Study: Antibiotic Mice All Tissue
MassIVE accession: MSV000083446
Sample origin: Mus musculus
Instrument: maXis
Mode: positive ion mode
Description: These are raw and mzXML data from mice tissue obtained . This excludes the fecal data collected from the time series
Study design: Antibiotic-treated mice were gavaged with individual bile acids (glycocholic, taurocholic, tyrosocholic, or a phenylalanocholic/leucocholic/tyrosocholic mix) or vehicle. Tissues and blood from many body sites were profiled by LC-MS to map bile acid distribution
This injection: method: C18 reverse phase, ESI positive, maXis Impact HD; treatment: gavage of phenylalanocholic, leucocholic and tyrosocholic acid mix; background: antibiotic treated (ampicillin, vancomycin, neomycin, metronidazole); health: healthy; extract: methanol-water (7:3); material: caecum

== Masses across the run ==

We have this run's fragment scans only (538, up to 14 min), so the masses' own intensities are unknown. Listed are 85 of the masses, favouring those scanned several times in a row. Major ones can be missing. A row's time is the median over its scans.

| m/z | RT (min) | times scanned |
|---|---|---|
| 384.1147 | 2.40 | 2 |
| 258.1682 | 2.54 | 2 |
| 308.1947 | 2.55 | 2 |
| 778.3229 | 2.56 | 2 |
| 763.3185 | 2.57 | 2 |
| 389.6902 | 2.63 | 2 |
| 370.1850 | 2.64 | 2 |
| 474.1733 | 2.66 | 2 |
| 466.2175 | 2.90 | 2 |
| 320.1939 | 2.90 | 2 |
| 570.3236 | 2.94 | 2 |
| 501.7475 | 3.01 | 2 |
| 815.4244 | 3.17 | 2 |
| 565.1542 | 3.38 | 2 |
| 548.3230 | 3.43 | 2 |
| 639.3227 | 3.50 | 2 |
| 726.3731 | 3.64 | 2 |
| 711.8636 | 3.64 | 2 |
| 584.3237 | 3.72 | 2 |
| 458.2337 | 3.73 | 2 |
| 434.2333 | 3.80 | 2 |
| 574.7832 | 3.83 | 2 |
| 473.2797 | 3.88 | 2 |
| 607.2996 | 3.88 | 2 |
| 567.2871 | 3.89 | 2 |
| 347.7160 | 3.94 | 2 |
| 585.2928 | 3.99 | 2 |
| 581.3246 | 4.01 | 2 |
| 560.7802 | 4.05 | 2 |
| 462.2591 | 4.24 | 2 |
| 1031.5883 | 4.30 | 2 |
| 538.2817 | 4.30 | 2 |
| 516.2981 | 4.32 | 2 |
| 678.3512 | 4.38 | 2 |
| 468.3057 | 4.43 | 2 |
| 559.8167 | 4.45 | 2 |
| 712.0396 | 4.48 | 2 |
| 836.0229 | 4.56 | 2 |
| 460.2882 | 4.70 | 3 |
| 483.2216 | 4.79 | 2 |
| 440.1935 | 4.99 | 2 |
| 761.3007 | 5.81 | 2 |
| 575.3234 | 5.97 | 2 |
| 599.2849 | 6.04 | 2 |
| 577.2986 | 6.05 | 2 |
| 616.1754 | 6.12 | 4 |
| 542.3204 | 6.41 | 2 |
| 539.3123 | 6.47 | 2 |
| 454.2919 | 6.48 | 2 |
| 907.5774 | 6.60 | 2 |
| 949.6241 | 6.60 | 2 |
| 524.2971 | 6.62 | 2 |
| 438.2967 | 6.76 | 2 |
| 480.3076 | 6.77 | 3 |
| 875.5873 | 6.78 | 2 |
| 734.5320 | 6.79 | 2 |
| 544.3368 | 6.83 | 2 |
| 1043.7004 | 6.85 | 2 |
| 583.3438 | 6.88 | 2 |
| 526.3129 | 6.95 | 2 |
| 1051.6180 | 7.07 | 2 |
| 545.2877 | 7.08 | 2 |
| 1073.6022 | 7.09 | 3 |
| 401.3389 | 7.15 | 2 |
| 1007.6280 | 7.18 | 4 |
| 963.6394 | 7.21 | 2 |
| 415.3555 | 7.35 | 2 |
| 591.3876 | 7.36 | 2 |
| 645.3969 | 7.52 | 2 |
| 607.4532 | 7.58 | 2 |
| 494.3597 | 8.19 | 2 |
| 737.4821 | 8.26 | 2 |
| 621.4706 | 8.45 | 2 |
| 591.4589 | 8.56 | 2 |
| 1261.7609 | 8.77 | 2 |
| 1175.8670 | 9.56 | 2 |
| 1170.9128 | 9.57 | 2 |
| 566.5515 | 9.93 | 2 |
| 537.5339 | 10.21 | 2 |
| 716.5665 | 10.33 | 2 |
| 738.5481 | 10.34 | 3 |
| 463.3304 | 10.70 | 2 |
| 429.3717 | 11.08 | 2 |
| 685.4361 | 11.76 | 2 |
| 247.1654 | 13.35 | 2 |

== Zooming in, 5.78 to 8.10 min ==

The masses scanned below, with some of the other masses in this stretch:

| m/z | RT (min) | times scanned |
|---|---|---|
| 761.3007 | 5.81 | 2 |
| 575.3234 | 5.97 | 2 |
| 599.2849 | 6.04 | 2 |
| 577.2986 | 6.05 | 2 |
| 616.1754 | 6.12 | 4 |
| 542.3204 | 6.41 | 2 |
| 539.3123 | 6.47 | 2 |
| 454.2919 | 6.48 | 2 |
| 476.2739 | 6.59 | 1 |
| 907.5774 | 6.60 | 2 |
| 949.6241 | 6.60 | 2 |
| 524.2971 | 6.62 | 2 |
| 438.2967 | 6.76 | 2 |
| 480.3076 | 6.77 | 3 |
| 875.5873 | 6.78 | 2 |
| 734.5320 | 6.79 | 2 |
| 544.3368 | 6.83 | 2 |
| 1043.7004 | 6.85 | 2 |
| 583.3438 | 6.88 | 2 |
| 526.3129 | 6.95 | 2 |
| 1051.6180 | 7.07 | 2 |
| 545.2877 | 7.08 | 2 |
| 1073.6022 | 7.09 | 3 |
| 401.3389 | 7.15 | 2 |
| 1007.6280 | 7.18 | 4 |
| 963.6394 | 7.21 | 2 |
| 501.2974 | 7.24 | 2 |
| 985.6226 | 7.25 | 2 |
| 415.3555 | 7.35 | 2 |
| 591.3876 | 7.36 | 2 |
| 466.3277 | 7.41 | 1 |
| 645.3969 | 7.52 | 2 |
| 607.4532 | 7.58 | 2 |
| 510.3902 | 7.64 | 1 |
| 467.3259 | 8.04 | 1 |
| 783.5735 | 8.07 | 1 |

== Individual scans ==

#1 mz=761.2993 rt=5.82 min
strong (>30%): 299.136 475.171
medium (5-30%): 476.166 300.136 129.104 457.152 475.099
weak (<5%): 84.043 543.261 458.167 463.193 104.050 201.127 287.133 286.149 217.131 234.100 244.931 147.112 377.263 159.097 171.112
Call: [M+H]+ of C39H44N4O12; a weak lead is Bilirubin glucuronide, C=CC1=C(C)C(=Cc2[nH]c(Cc3[nH]c(C=C4NC(=O)C(C)=C4C=C)c(C)c3CCC(=O)O)c(CCC(=O)OC3OC(C(=O)O)C(O)C(O)C3O)c2C)NC1=O or something close to it. Class: Tetrapyrroles and derivatives.
Fragment ions:
m/z 104.050 C7H6N+
m/z 201.127 C14H17O+
m/z 299.136 C14H21NO6+•
m/z 475.099 C21H19N2O11+
m/z 475.171 C23H27N2O9+
m/z 476.166 C22H26N3O9+
Ranked candidates for C39H44N4O12 [M+H]+:
Bilirubin glucuronide, C=CC1=C(C)C(=Cc2[nH]c(Cc3[nH]c(C=C4NC(=O)C(C)=C4C=C)c(C)c3CCC(=O)O)c(CCC(=O)OC3OC(C(=O)O)C(O)C(O)C3O)c2C)NC1=O: 0.23
mono(glucosyluronic acid)bilirubin, C=CC1=C(C)C(=Cc2[nH]c(Cc3[nH]c(C=C4NC(=O)C(C)=C4C=C)c(C)c3CCC(=O)OC3OC(C(=O)O)C(O)C(O)C3O)c(CCC(=O)O)c2C)NC1=O: 0.21
C=CC1=C(C)C(=Cc2[nH]c(Cc3[nH]c(C=C4NC(=O)C(C)=C4C=C)c(C)c3CCC(=O)O)c(CCC(=O)OC3C(O)C(O)OC(C(=O)O)C3O)c2C)NC1=O: 0.03
C=CC1=C(C)C(=Cc2[nH]c(Cc3[nH]c(C=C4NC(=O)C(C)=C4C=C)c(C)c3CCC(=O)O)c(CCC(=O)OC3C(O)OC(C(=O)O)C(O)C3O)c2C)NC1=O: 0.03
none of these: 0.50

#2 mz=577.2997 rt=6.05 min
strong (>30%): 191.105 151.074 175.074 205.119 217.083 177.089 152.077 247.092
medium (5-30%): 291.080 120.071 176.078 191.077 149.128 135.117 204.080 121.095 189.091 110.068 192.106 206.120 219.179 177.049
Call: Small ions: 149.128 C6H17N2O2+.

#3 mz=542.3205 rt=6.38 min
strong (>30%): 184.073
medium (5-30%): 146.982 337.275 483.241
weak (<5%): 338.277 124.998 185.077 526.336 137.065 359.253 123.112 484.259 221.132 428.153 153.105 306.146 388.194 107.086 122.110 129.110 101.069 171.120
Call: The ion is C26H50NNaO7P+. Class: Glycerophospholipids. This scan alone may not settle the call.
Fragment ions:
m/z 146.982 C2H5NaO4P+
m/z 337.275 C24H35N+•

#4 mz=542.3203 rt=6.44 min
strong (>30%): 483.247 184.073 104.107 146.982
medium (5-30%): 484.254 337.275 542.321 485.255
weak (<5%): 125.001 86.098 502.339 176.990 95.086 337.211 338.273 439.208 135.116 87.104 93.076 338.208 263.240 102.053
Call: The ion is C26H50NNaO7P+. Class: Glycerophospholipids.
Fragment ions:
m/z 104.107 C5H14NO+
m/z 146.982 C2H5NaO4P+
m/z 337.275 C24H35N+•
m/z 483.247 C23H41NaO7P+ loss of C3H9N
m/z 542.321 C26H50NNaO7P+ precursor

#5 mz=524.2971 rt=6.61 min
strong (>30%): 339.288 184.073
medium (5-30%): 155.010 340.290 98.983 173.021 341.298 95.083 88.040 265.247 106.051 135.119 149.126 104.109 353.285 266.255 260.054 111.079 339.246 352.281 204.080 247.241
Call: Likely formula C24H46NO9P ([M+H]+, ion C24H47NO9P+). Class: Glycerophospholipids. This scan alone may not settle the call.
Fragment ions:
m/z 88.040 C3H6NO2+
m/z 98.983 H4O4P+
m/z 106.051 C3H8NO3+
m/z 111.079 C7H11O+
m/z 155.010 C3H8O5P+
m/z 173.021 C3H10O6P+
m/z 184.073 C5H15NO4P+
m/z 204.080 C15H10N+
m/z 247.241 C18H31+
m/z 339.288 C21H39O3+

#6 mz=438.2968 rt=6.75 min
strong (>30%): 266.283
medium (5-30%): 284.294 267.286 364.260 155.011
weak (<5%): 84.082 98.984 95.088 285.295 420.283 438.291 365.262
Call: Lipid LPE O-16:1 (C21H44NO6P, [M+H]+), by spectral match. Double-bond position and branching are not determined. (ether lysophosphatidylethanolamine).
Fragment ions:
m/z 98.984 H4O4P+
m/z 155.011 C3H8O5P+
m/z 266.283 C18H36N+
m/z 284.294 C18H38NO+
m/z 364.260 C18H39NO4P+ loss of C3H6O2

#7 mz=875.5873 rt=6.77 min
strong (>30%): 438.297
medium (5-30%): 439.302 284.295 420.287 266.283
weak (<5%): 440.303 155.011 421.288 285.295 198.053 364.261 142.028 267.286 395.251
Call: Appears at about the same time as scan 6, and the two masses fit one molecule, C21H44NO6P, as [M+H]+ there and [2M+H]+ here. Probably LPE O-16:1, C21H44NO6P, as [2M+H]+. Another ion of the same compound would help confirm this.
Fragment ions:
m/z 266.283 C18H36N+
m/z 284.295 C18H38NO+

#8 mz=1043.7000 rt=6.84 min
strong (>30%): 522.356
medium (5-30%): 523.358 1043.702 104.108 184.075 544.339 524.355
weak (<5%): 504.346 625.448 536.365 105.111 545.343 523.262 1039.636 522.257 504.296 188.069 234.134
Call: The ion is C52H105N2O14P2+. Much of the strong signal is not assigned to this ion.

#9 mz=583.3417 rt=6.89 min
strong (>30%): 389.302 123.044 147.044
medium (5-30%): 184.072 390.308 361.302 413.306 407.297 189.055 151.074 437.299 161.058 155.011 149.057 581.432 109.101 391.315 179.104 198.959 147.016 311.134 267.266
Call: Small ions: 123.044 C7H7O2+, 109.101 C8H13+.

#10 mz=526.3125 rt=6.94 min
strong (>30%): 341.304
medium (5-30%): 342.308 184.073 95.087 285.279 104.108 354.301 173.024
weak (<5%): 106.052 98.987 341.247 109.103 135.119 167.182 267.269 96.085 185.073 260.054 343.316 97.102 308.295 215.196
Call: Tentatively the lipid LPS 18:0 (C24H48NO9P, [M+H]+).
Fragment ions:
m/z 104.108 C5H14NO+
m/z 184.073 C5H15NO4P+
m/z 285.279 C18H37O2+
m/z 341.247 C23H33O2+
m/z 341.304 C21H41O3+
m/z 354.301 C21H40NO3+

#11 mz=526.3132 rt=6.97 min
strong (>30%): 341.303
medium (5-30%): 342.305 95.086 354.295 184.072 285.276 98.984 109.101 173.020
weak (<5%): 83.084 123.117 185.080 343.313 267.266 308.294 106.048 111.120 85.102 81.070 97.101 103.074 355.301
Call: The ion is C24H49NO9P+. Class: Glycerophospholipids.
Fragment ions:
m/z 95.086 C7H11+
m/z 98.984 H4O4P+
m/z 109.101 C8H13+
m/z 173.020 C3H10O6P+
m/z 341.303 C21H41O3+

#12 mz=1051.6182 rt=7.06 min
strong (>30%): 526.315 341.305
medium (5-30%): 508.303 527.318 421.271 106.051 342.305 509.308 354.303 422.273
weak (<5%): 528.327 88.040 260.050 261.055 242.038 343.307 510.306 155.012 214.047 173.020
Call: The ion is C48H97N2O18P2+. Class: Glycerophospholipids.
Fragment ions:
m/z 106.051 C6H6N2+•
m/z 341.305 C21H41O3+

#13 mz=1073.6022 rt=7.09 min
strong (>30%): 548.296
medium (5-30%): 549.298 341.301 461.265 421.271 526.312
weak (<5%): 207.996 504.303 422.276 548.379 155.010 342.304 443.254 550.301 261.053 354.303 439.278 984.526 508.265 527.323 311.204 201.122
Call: Tentative composition C48H96N2NaO18P2+. Much of the strong signal is not assigned to this ion.

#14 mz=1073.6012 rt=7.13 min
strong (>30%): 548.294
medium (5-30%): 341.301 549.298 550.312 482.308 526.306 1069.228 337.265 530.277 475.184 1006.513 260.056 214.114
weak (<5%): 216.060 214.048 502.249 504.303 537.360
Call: Tentative composition C48H96N2NaO18P2+. Much of the strong signal is not assigned to this ion.

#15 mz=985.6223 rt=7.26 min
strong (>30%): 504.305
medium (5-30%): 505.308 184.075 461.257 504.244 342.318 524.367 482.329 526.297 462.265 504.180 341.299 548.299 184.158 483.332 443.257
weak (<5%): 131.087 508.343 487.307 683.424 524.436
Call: Tentative composition C46H96N2NaO14P2+.

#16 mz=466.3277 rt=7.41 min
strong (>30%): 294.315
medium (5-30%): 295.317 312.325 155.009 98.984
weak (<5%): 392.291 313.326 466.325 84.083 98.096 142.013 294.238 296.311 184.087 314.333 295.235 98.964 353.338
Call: The ion is C23H49NO6P+. Class: Glycerophospholipids.
Fragment ions:
m/z 98.984 H4O4P+
m/z 155.009 C3H8O5P+
m/z 294.315 C20H40N+
m/z 312.325 C20H42NO+
m/z 392.291 C20H43NO4P+ loss of C3H6O2
m/z 466.325 C23H49NO6P+ precursor

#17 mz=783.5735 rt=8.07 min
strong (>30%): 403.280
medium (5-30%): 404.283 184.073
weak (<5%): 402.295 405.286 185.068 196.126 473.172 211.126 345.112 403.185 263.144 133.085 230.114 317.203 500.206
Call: Probably MG 20:3, C23H40O4, as [2M+Na]+. Another ion of the same compound would help confirm this.
Fragment ions:
m/z 403.280 C23H40NaO4+

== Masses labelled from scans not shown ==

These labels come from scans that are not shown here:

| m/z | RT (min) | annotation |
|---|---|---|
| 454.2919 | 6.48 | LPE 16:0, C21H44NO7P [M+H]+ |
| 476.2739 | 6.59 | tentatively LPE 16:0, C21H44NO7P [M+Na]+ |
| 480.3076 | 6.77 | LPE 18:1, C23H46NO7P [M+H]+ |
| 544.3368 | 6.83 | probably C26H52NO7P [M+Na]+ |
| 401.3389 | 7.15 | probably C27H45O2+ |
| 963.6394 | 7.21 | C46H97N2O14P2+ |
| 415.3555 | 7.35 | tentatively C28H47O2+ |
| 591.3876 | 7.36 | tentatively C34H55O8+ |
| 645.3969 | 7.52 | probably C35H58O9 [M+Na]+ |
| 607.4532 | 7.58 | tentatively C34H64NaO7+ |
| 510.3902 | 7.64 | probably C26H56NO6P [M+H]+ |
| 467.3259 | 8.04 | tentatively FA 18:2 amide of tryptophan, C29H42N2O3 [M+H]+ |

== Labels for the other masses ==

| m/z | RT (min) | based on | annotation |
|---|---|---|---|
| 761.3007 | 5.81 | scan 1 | tentatively Bilirubin glucuronide or an isomer, C39H44N4O12 [M+H]+ |
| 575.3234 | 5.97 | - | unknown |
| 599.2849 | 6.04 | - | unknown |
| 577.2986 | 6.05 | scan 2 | unknown |
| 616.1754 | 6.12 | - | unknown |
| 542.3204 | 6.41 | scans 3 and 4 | probably C26H50NNaO7P+ |
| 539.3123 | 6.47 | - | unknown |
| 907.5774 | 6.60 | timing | probably [2M+H]+ of the molecule that gives 476.2739 (tentatively LPE 16:0) |
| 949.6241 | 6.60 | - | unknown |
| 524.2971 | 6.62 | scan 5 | probably C24H46NO9P [M+H]+ |
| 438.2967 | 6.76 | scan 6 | putatively LPE O-16:1, C21H44NO6P [M+H]+ |
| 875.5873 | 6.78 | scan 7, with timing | probably [2M+H]+ of the molecule that gives 438.2967 (putatively LPE O-16:1) |
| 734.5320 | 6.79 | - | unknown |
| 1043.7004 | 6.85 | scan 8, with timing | probably [2M+H]+ of the molecule that gives 544.3368 (C26H52NO7P) |
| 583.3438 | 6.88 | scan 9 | unknown |
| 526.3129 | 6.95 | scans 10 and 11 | tentatively LPS 18:0, C24H48NO9P [M+H]+ |
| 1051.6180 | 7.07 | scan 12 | C48H97N2O18P2+ |
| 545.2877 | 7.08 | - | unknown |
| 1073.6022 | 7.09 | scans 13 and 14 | tentatively C48H96N2NaO18P2+ (the spectrum may be mixed) |
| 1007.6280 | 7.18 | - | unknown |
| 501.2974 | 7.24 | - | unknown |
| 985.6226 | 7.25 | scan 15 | tentatively C46H96N2NaO14P2+ |
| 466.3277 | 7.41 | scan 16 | C23H49NO6P+ |
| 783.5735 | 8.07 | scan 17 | likely MG 20:3, C23H40O4 [2M+Na]+ |

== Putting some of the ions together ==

- At 6.59 min, 2 masses probably come from one molecule, tentatively LPE 16:0 (C21H44NO7P): 476.2739 [M+Na]+ and 907.5774 [2M+H]+.
- At 6.76 min, 2 masses probably come from one molecule, putatively LPE O-16:1 (C21H44NO6P): 438.2967 [M+H]+ and 875.5873 [2M+H]+.
- At 6.83 min, 2 masses probably come from one molecule, C26H52NO7P: 544.3368 [M+Na]+ and 1043.7004 [2M+H]+.